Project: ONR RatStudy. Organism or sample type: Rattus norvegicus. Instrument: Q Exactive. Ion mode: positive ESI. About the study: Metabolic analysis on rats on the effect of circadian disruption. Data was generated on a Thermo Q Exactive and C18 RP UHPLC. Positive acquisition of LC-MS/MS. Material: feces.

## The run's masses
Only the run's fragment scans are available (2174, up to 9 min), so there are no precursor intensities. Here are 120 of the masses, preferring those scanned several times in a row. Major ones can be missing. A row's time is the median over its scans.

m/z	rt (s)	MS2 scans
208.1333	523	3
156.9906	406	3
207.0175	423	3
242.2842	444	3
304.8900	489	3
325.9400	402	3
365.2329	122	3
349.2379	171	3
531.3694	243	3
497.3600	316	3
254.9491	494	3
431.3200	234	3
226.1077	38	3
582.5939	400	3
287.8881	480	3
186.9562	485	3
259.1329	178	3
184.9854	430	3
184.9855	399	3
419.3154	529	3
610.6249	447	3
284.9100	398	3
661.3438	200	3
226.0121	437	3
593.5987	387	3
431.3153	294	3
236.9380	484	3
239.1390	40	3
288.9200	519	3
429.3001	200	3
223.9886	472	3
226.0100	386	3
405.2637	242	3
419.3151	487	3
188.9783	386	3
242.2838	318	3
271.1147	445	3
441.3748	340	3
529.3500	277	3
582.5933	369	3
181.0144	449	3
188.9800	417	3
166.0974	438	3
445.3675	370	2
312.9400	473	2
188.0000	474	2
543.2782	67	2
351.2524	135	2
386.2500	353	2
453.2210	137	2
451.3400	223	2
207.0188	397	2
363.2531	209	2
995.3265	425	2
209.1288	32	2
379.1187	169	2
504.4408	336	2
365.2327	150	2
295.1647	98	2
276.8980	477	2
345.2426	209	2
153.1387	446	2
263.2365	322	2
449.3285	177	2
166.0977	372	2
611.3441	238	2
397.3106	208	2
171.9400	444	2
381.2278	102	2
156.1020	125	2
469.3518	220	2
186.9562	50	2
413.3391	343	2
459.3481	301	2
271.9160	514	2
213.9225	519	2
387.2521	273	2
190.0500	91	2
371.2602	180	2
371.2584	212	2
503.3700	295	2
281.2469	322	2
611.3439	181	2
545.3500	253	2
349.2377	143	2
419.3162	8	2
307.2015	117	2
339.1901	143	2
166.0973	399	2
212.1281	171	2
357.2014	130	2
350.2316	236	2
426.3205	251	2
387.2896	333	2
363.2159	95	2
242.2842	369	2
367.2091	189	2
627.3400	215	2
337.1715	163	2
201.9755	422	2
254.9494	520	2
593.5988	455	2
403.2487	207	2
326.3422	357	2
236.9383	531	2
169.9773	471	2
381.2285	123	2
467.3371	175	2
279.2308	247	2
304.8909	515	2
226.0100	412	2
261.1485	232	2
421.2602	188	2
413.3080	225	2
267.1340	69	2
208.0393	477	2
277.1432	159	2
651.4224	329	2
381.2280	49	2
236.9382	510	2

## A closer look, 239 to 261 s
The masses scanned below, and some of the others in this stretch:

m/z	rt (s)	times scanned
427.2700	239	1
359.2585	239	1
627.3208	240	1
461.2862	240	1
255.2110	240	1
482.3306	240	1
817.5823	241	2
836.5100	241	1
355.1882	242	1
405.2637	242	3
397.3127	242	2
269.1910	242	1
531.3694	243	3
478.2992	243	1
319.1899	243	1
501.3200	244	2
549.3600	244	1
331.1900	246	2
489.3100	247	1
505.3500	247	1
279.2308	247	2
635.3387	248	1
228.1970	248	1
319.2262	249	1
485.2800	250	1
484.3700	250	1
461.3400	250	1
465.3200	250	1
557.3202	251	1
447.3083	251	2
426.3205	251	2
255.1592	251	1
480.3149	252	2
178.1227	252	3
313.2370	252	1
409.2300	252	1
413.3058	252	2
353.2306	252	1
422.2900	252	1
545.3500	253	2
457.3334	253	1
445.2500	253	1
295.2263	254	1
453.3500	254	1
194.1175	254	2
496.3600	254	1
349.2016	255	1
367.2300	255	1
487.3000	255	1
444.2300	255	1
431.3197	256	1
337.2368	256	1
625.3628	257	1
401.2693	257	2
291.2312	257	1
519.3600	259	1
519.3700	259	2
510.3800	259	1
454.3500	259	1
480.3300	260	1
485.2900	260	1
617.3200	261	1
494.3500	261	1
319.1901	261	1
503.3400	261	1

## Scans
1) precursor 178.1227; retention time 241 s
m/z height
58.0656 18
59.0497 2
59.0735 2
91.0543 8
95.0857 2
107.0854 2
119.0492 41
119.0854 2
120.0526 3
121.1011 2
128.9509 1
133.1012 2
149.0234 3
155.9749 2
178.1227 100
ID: The ion is C11H16NO+. Estimated probability 1.00.
Chance of each structure for C11H16NO [M]+: (3-formylphenyl)methyl-trimethylazanium, C[N+](C)(C)Cc1cccc(C=O)c1: 0.31 | (2-formylphenyl)methyl-trimethylazanium, C[N+](C)(C)Cc1ccccc1C=O: 0.27 | trimethyl(phenacyl)azanium, C[N+](C)(C)CC(=O)c1ccccc1: 0.16 | (4-formylphenyl)methyl-trimethylazanium, C[N+](C)(C)Cc1ccc(C=O)cc1: 0.04 | something else: 0.22
Annotated peaks: 178.1227 C11H16NO+ precursor | 119.0492 C8H7O+ (C3H9N lost) | 107.0854 C8H11+ (C3H5NO lost) | 95.0857 C7H11+ (C4H5NO lost) | 91.0543 C7H7+ (C4H9NO lost) | 59.0497 C3H7O+ | 58.0656 C3H8N+

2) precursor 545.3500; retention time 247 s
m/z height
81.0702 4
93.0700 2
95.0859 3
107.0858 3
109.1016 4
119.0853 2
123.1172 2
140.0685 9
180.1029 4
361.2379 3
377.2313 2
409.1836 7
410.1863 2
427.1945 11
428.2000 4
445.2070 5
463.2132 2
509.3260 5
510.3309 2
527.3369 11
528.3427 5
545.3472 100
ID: Tentative composition C32H49O7+. A better scan would help confirm this. Estimated probability 0.67.
Annotated peaks: 545.3472 C32H49O7+ precursor | 527.3369 C32H47O6+ (H2O lost) | 509.3260 C32H45O5+ (2 H2O lost) | 377.2313 C22H33O5+ | 361.2379 C22H33O4+ | 123.1172 C9H15+ | 119.0853 C9H11+ | 109.1016 C8H13+ | 107.0858 C8H11+ | 95.0859 C7H11+ | 93.0700 C7H9+ | 81.0702 C6H9+

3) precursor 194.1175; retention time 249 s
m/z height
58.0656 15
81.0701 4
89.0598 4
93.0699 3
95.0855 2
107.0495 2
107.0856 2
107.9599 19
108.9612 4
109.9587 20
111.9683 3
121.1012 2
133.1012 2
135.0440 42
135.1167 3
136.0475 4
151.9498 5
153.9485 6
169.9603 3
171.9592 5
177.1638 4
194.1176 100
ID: Ion C11H16NO2+, likely [M+H]+ of C11H15NO2; structure open. Estimated probability 0.89.
Annotated peaks: 194.1176 C11H16NO2+ precursor | 135.1167 C10H15+ (CHNO2 lost) | 135.0440 C8H7O2+ (C3H9N lost) | 107.0856 C8H11+ (C3H5NO2 lost) | 107.0495 C7H7O+ (C4H9NO lost) | 95.0855 C7H11+ (C4H5NO2 lost) | 93.0699 C7H9+ | 81.0701 C6H9+ | 58.0656 C3H8N+

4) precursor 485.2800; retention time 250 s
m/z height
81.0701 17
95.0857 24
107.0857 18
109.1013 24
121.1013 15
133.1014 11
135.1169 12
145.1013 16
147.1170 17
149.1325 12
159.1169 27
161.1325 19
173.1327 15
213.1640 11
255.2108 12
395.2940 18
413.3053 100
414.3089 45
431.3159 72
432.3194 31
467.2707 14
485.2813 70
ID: Neutral losses: H2O to 467.2707. Low-mass fragments fit 173.1327 C13H17+, 161.1325 C12H17+, 159.1169 C12H15+, 149.1325 C11H17+, 147.1170 C11H15+, 145.1013 C11H13+, 135.1169 C10H15+, 109.1013 C8H13+, 107.0857 C8H11+, 95.0857 C7H11+, 81.0701 C6H9+. Formula: undetermined. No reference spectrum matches.

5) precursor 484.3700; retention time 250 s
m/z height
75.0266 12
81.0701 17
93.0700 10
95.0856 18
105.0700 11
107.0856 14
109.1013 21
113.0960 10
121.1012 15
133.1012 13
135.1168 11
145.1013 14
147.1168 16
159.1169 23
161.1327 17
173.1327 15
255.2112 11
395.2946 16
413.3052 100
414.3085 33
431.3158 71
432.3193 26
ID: Low-mass fragments fit 173.1327 C13H17+, 161.1327 C12H17+, 159.1169 C12H15+, 147.1168 C11H15+, 145.1013 C11H13+, 135.1168 C10H15+, 109.1013 C8H13+, 107.0856 C8H11+, 105.0700 C8H9+, 95.0856 C7H11+, 93.0700 C7H9+, 81.0701 C6H9+. Formula: undetermined. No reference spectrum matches.

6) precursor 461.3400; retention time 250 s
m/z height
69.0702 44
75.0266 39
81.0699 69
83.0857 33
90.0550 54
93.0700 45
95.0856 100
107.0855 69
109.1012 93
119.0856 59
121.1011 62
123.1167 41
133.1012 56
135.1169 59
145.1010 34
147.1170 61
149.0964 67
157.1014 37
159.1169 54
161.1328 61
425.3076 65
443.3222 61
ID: Low-mass fragments fit 161.1328 C12H17+, 159.1169 C12H15+, 157.1014 C12H13+, 147.1170 C11H15+, 145.1010 C11H13+, 135.1169 C10H15+, 123.1167 C9H15+, 119.0856 C9H11+, 109.1012 C8H13+, 107.0855 C8H11+, 95.0856 C7H11+, 93.0700 C7H9+, 90.0550 C3H8NO2+, 83.0857 C6H11+, 81.0699 C6H9+, 69.0702 C5H9+. Tentative formulas, best first: C27H45N2O4+ 0.20. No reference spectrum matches.

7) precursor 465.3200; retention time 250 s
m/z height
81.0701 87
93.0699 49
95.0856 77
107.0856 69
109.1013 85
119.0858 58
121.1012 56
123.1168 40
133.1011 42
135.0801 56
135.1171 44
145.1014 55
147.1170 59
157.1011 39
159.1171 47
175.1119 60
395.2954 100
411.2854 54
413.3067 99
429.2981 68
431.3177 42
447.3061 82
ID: Tentative composition C27H45O6+. Estimated probability 0.78.
Annotated peaks: 429.2981 C27H41O4+ (2 H2O lost) | 175.1119 C12H15O+ | 159.1171 C12H15+ | 157.1011 C12H13+ | 147.1170 C11H15+ | 145.1014 C11H13+ | 135.1171 C10H15+ | 135.0801 C9H11O+ | 123.1168 C9H15+ | 119.0858 C9H11+ | 109.1013 C8H13+ | 107.0856 C8H11+ | 95.0856 C7H11+ | 93.0699 C7H9+ | 81.0701 C6H9+

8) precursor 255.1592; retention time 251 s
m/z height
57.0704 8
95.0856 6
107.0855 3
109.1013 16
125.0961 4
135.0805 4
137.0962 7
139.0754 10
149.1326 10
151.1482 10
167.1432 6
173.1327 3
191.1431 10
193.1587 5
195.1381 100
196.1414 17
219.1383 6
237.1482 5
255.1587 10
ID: The ion is C14H23O4+. Estimated probability 0.99.
Annotated peaks: 255.1587 C14H23O4+ precursor | 237.1482 C14H21O3+ (H2O lost) | 219.1383 C14H19O2+ (2 H2O lost) | 195.1381 C12H19O2+ (C2H4O2 lost) | 193.1587 C13H21O+ (CH2O3 lost) | 191.1431 C13H19O+ (CH2O2 + H2O lost) | 167.1432 C11H19O+ (C3H4O3 lost) | 151.1482 C11H19+ | 149.1326 C11H17+ | 139.0754 C8H11O2+ | 137.0962 C9H13O+ | 135.0805 C9H11O+ | 125.0961 C8H13O+ | 109.1013 C8H13+ | 95.0856 C7H11+ | 57.0704 C4H9+

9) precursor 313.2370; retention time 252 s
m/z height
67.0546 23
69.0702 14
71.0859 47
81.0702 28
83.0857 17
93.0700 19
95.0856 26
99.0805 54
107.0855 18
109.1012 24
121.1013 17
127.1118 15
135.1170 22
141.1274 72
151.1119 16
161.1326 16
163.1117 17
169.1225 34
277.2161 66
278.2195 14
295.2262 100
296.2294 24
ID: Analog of FA 18:2;O; mass difference +15.9949, +O. Formula C18H32O4, [M+H]+. Suggests an extra oxygen (hydroxylated or oxidized form). The formula is firmer than the structure.
Annotated peaks: 295.2262 C18H31O3+ (H2O lost) | 277.2161 C18H29O2+ (2 H2O lost) | 169.1225 C10H17O2+ | 163.1117 C11H15O+ | 161.1326 C12H17+ | 151.1119 C10H15O+ | 135.1170 C10H15+ | 127.1118 C8H15O+ | 109.1012 C8H13+ | 107.0855 C8H11+ | 99.0805 C6H11O+ | 95.0856 C7H11+ | 93.0700 C7H9+ | 83.0857 C6H11+ | 81.0702 C6H9+ | 71.0859 C5H11+ | 69.0702 C5H9+ | 67.0546 C5H7+

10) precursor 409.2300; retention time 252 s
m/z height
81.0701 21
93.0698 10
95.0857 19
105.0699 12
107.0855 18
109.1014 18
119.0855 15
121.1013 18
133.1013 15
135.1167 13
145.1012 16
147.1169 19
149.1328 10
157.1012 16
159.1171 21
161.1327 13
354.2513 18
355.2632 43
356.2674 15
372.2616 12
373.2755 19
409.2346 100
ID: Low-mass fragments fit 161.1327 C12H17+, 159.1171 C12H15+, 157.1012 C12H13+, 149.1328 C11H17+, 147.1169 C11H15+, 145.1012 C11H13+, 135.1167 C10H15+, 119.0855 C9H11+, 109.1014 C8H13+, 107.0855 C8H11+, 105.0699 C8H9+, 95.0857 C7H11+, 93.0698 C7H9+, 81.0701 C6H9+. Formula: undetermined. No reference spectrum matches.

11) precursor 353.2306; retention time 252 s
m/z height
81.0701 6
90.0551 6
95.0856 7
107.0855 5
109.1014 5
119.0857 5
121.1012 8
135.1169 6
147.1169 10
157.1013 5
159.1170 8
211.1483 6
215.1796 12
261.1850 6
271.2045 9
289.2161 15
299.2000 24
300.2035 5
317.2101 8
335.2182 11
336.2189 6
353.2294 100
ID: Tentative composition C20H33O5+. A better scan would help confirm this. Estimated probability 0.76.
Annotated peaks: 353.2294 C20H33O5+ precursor | 317.2101 C20H29O3+ (2 H2O lost) | 299.2000 C20H27O2+ (3 H2O lost) | 289.2161 C19H29O2+ (CH2O2 + H2O lost) | 271.2045 C19H27O+ | 261.1850 C17H25O2+ (C3H8O3 lost) | 215.1796 C16H23+ | 159.1170 C12H15+ | 157.1013 C12H13+ | 147.1169 C11H15+ | 135.1169 C10H15+ | 119.0857 C9H11+ | 109.1014 C8H13+ | 107.0855 C8H11+ | 95.0856 C7H11+ | 81.0701 C6H9+

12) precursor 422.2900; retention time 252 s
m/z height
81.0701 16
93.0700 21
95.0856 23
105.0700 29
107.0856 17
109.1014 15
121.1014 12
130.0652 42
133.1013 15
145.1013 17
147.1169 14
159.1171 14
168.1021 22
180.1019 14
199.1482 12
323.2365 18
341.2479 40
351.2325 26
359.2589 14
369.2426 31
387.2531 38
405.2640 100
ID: The ion is C24H40NO5+. Estimated probability 1.00.
Annotated peaks: 405.2640 C24H37O5+ (NH3 lost) | 387.2531 C24H35O4+ (H2O + NH3 lost) | 369.2426 C24H33O3+ (2 H2O + NH3 lost) | 359.2589 C23H35O3+ (CH5NO2 lost) | 351.2325 C24H31O2+ | 341.2479 C23H33O2+ | 323.2365 C23H31O+ | 199.1482 C15H19+ | 180.1019 C10H14NO2+ | 168.1021 C9H14NO2+ | 159.1171 C12H15+ | 147.1169 C11H15+ | 145.1013 C11H13+ | 109.1014 C8H13+ | 107.0856 C8H11+ | 105.0700 C8H9+ | 95.0856 C7H11+ | 93.0700 C7H9+ | 81.0701 C6H9+

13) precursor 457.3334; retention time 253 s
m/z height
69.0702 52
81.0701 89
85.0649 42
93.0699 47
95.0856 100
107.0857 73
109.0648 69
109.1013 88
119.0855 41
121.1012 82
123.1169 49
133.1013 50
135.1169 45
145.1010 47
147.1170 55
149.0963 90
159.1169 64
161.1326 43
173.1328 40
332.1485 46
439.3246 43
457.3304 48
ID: Tentative composition C29H45O4+. A better scan would help confirm this. Estimated probability 0.76.
Chance of each structure: CC(C)=CCCC1=C2C(CC3(C)C2CC(O)C2C4(C)CCC(O)C(C)C4CCC23C)OC1=O as [M+H]+: 0.10 | 16-Desacetylfusidic acid, CC(C)=CCCC(C(=O)O)=C1C(O)CC2(C)C1CC(O)C1C3(C)CCC(O)C(C)C3CCC12C as [M+H-H2O]+: 0.04 | something else: 0.86
Annotated peaks: 457.3304 C29H45O4+ precursor | 173.1328 C13H17+ | 161.1326 C12H17+ | 159.1169 C12H15+ | 149.0963 C10H13O+ | 147.1170 C11H15+ | 145.1010 C11H13+ | 135.1169 C10H15+ | 123.1169 C9H15+ | 119.0855 C9H11+ | 109.1013 C8H13+ | 109.0648 C7H9O+ | 107.0857 C8H11+ | 95.0856 C7H11+ | 93.0699 C7H9+ | 85.0649 C5H9O+ | 81.0701 C6H9+ | 69.0702 C5H9+

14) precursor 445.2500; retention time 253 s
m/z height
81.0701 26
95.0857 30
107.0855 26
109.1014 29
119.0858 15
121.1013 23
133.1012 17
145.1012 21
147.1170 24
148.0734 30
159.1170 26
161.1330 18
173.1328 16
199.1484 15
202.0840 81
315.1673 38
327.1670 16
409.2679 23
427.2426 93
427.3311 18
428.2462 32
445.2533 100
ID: Low-mass fragments fit 173.1328 C13H17+, 161.1330 C12H17+, 159.1170 C12H15+, 147.1170 C11H15+, 145.1012 C11H13+, 119.0858 C9H11+, 109.1014 C8H13+, 107.0855 C8H11+, 95.0857 C7H11+, 81.0701 C6H9+. Formula: undetermined. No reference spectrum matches.

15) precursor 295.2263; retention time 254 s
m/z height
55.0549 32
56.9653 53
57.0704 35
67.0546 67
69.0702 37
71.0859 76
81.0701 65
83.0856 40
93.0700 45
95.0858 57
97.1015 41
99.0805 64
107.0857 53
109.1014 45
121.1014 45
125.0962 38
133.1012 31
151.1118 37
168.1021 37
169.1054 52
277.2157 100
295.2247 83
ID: Elutes with scan 9, and the two masses fit one molecule, C18H32O4, as [M+H]+ there and [M+H-H2O]+ here. So this ion is probably C18H31O3+.
Annotated peaks: 295.2247 C18H31O3+ precursor | 277.2157 C18H29O2+ (H2O lost) | 151.1118 C10H15O+ | 125.0962 C8H13O+ | 109.1014 C8H13+ | 107.0857 C8H11+ | 99.0805 C6H11O+ | 97.1015 C7H13+ | 95.0858 C7H11+ | 93.0700 C7H9+ | 83.0856 C6H11+ | 81.0701 C6H9+ | 71.0859 C5H11+ | 69.0702 C5H9+ | 67.0546 C5H7+ | 57.0704 C4H9+ | 55.0549 C4H7+

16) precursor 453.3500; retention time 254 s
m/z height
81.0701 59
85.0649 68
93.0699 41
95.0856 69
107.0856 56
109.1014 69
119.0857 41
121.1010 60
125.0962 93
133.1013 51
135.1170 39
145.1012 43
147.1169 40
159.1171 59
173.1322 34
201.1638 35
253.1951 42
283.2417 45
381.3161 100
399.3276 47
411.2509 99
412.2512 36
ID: Low-mass fragments fit 159.1171 C12H15+, 147.1169 C11H15+, 145.1012 C11H13+, 135.1170 C10H15+, 119.0857 C9H11+, 109.1014 C8H13+, 107.0856 C8H11+, 95.0856 C7H11+, 93.0699 C7H9+, 81.0701 C6H9+. Formula: undetermined. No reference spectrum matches.

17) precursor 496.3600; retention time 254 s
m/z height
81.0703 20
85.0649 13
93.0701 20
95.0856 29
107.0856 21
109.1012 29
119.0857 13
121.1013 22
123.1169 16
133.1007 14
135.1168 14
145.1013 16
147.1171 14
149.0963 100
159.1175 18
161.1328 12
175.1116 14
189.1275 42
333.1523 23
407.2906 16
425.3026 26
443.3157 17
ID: Low-mass fragments fit 161.1328 C12H17+, 159.1175 C12H15+, 147.1171 C11H15+, 145.1013 C11H13+, 135.1168 C10H15+, 123.1169 C9H15+, 119.0857 C9H11+, 109.1012 C8H13+, 107.0856 C8H11+, 95.0856 C7H11+, 93.0701 C7H9+, 81.0703 C6H9+. Tentative formulas, best first: C28H50NO6+ 0.13. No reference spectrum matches.

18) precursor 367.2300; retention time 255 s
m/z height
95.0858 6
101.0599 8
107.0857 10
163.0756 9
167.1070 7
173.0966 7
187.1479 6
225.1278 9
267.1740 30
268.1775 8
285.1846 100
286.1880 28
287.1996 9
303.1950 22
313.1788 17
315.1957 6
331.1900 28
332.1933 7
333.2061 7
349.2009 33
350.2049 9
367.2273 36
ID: Ion C20H32NO5+, likely [M+NH4]+ of C20H28O5; structure open. The selected precursor is its M+1 isotope peak. Estimated probability 0.76.

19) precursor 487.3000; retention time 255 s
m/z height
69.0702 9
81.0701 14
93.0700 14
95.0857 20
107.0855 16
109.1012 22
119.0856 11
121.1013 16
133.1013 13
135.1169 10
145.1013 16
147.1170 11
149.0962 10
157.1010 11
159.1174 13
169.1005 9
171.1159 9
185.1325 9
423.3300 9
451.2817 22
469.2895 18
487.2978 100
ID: Neutral losses: H2O to 469.2895, 2 H2O to 451.2817. Tentative formulas, best first: C24H43N2O8+ 0.53; C22H48O9P+ 0.15; C26H48O4PS+ 0.09. The first would be C24H42N2O8 as [M+H]+. If C24H43N2O8+: fragment formulas: 469.2895 C24H41N2O7+, 451.2817 C24H39N2O6+, 185.1325 C14H17+, 171.1159 C13H15+, 169.1005 C13H13+, 159.1174 C12H15+, 157.1010 C12H13+, 149.0962 C10H13O+, 147.1170 C11H15+, 145.1013 C11H13+, 135.1169 C10H15+, 119.0856 C9H11+, 109.1012 C8H13+, 107.0855 C8H11+, 95.0857 C7H11+, 93.0700 C7H9+, 81.0701 C6H9+, 69.0702 C5H9+. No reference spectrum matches.

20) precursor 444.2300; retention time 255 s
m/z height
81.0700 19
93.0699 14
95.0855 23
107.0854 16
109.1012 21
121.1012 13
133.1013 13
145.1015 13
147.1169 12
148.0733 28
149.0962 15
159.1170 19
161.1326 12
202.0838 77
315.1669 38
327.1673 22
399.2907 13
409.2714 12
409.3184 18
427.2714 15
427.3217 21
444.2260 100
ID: Low-mass fragments fit 161.1326 C12H17+, 159.1170 C12H15+, 147.1169 C11H15+, 145.1015 C11H13+, 109.1012 C8H13+, 107.0854 C8H11+, 95.0855 C7H11+, 93.0699 C7H9+, 81.0700 C6H9+. Formula: undetermined. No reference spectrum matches.

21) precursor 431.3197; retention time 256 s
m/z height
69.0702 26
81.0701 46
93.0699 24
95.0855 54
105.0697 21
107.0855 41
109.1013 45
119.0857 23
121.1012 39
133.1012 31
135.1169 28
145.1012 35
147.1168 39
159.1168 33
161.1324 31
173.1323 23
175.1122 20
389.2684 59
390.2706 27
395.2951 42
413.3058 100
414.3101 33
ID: Low-mass fragments fit 173.1323 C13H17+, 161.1324 C12H17+, 159.1168 C12H15+, 147.1168 C11H15+, 145.1012 C11H13+, 135.1169 C10H15+, 119.0857 C9H11+, 109.1013 C8H13+, 107.0855 C8H11+, 105.0697 C8H9+, 95.0855 C7H11+, 93.0699 C7H9+, 81.0701 C6H9+, 69.0702 C5H9+. Formula: undetermined. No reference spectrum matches.

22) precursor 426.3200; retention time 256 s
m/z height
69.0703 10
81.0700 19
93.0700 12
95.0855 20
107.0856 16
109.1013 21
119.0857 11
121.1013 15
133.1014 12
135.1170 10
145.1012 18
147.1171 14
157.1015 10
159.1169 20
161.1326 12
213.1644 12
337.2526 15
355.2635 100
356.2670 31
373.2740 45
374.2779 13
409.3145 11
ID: cholic acid, CC(CCC(=O)O)C1CCC2C3C(O)CC4CC(O)CCC4(C)C3CC(O)C12C or a close isomer (C24H40O5, [M+NH4]+). Estimated probability 0.95.
Chance of each structure for C24H40O5 [M+NH4]+: cholic acid, CC(CCC(=O)O)C1CCC2C3C(O)CC4CC(O)CCC4(C)C3CC(O)C12C: 0.43 | Muricholic acid, CC(CCC(=O)O)C1CCC2C3C(O)C(O)C4CC(O)CCC4(C)C3CCC12C: 0.10 | CC(CCC(=O)O)C1C(O)CC2C3C(O)CC4CCCCC4(C)C3CC(O)C21C: 0.07 | CC(CCC(=O)O)C1CC(O)C2C3CCC4CC(O)CCC4(C)C3C(O)CC12C: 0.05 | 1,3,12-Trihydroxycholan-24-oic acid, CC(CCC(=O)O)C1CCC2C3CCC4CC(O)CC(O)C4(C)C3CC(O)C12C: 0.04 | something else: 0.31
Annotated peaks: 373.2740 C24H37O3+ (2 H2O + NH3 lost) | 355.2635 C24H35O2+ | 337.2526 C24H33O+ | 213.1644 C16H21+ | 161.1326 C12H17+ | 159.1169 C12H15+ | 157.1015 C12H13+ | 147.1171 C11H15+ | 145.1012 C11H13+ | 135.1170 C10H15+ | 119.0857 C9H11+ | 109.1013 C8H13+ | 107.0856 C8H11+ | 95.0855 C7H11+ | 93.0700 C7H9+ | 81.0700 C6H9+ | 69.0703 C5H9+

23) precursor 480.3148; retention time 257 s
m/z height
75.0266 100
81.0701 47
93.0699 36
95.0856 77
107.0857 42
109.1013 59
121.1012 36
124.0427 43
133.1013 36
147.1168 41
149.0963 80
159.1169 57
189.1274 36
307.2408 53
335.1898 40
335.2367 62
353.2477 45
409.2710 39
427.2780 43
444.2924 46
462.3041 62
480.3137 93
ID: Tentative composition C27H46NO4S+. Estimated probability 0.70.
Chance of each structure for C27H45NO4S [M+H]+: CSCCNC(=O)CCC(C)C1CCC2C3C(=O)C(O)C4CC(O)CCC4(C)C3CCC12C (in silico): 0.10 | something else: 0.90
Annotated peaks: 480.3137 C27H46NO4S+ precursor | 462.3041 C27H44NO3S+ (H2O lost) | 444.2924 C27H42NO2S+ (2 H2O lost) | 353.2477 C24H33O2+ | 335.2367 C24H31O+ | 189.1274 C13H17O+ | 159.1169 C12H15+ | 149.0963 C10H13O+ | 147.1168 C11H15+ | 124.0427 C3H10NO2S+ | 109.1013 C8H13+ | 107.0857 C8H11+ | 95.0856 C7H11+ | 93.0699 C7H9+ | 81.0701 C6H9+ | 75.0266 C3H7S+

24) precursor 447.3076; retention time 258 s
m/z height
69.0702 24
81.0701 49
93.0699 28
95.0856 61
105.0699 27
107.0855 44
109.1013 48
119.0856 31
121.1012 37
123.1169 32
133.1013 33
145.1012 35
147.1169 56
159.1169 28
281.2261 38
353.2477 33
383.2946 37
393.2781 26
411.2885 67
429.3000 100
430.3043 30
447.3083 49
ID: The ion is C27H43O5+. Estimated probability 0.93.
Annotated peaks: 447.3083 C27H43O5+ precursor | 429.3000 C27H41O4+ (H2O lost) | 411.2885 C27H39O3+ (2 H2O lost) | 393.2781 C27H37O2+ (3 H2O lost) | 383.2946 C26H39O2+ (CH2O2 + H2O lost) | 353.2477 C24H33O2+ | 281.2261 C21H29+ | 159.1169 C12H15+ | 147.1169 C11H15+ | 145.1012 C11H13+ | 123.1169 C9H15+ | 119.0856 C9H11+ | 109.1013 C8H13+ | 107.0855 C8H11+ | 105.0699 C8H9+ | 95.0856 C7H11+ | 93.0699 C7H9+ | 81.0701 C6H9+ | 69.0702 C5H9+

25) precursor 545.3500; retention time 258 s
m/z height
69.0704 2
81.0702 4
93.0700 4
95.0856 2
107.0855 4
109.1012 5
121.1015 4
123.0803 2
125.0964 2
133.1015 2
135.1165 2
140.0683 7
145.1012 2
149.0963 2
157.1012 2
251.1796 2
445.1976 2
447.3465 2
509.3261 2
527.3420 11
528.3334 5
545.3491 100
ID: Tentative composition C32H49O7+. A better scan would help confirm this. Estimated probability 0.77.
Annotated peaks: 545.3491 C32H49O7+ precursor | 509.3261 C32H45O5+ (2 H2O lost) | 447.3465 C28H47O4+ (C4H2O3 lost) | 251.1796 C19H23+ | 157.1012 C12H13+ | 149.0963 C10H13O+ | 145.1012 C11H13+ | 135.1165 C10H15+ | 125.0964 C8H13O+ | 123.0803 C8H11O+ | 109.1012 C8H13+ | 107.0855 C8H11+ | 95.0856 C7H11+ | 93.0700 C7H9+ | 81.0702 C6H9+ | 69.0704 C5H9+

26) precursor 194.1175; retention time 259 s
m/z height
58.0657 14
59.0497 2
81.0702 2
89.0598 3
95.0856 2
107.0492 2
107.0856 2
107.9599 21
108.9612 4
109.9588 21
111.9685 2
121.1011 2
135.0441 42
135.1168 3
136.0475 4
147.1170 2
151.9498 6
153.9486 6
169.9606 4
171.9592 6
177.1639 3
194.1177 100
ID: Ion C11H16NO2+, likely [M+H]+ of C11H15NO2; structure open.

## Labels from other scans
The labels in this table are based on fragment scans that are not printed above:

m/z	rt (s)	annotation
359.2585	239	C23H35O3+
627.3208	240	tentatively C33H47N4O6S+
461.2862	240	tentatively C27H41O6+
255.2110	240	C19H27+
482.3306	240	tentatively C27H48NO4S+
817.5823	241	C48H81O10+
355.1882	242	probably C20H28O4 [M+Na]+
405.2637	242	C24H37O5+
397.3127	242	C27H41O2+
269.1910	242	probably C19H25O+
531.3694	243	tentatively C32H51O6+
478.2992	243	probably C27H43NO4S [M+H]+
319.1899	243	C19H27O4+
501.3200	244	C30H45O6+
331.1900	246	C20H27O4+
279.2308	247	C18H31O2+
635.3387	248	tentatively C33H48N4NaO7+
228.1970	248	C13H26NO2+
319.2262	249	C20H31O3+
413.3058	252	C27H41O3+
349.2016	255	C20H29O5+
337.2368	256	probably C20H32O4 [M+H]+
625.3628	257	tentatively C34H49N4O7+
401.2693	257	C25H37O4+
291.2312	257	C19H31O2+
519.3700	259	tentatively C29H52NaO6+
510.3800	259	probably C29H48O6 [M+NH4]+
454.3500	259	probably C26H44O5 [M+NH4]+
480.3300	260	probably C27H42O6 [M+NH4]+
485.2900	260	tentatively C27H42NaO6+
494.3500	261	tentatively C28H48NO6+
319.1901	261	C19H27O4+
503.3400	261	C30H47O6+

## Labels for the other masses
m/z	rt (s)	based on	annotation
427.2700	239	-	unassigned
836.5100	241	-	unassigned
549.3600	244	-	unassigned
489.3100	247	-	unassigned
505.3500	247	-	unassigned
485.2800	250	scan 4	unassigned
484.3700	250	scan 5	unassigned
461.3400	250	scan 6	unassigned
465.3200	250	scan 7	tentatively C27H45O6+
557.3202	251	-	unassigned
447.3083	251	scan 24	C27H43O5+
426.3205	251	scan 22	cholic acid or an isomer, C24H40O5 [M+NH4]+
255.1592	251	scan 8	C14H23O4+
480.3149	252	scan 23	tentatively C27H46NO4S+
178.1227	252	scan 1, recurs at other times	C11H16NO+ (perhaps background, or a peak's tail)
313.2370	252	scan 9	probably C18H32O4 [M+H]+
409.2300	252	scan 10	unassigned
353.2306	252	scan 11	tentatively C20H33O5+
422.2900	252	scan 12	C24H40NO5+
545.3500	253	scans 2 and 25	tentatively C32H49O7+
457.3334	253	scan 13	tentatively C29H45O4+
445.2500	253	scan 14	unassigned
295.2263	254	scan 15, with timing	probably [M+H-H2O]+ of the molecule that gives 313.2370 (C18H32O4)
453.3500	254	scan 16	unassigned
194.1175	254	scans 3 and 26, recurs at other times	probably C11H15NO2 [M+H]+ (perhaps background, or a peak's tail)
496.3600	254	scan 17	unassigned
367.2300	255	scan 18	perhaps an isotope peak of C20H32NO5+
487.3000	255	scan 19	unassigned
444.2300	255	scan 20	unassigned
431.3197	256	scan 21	unassigned
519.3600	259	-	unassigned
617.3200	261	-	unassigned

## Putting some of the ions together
- At 252 s, 2 masses probably come from one molecule, C18H32O4: 313.2370 [M+H]+ and 295.2263 [M+H-H2O]+.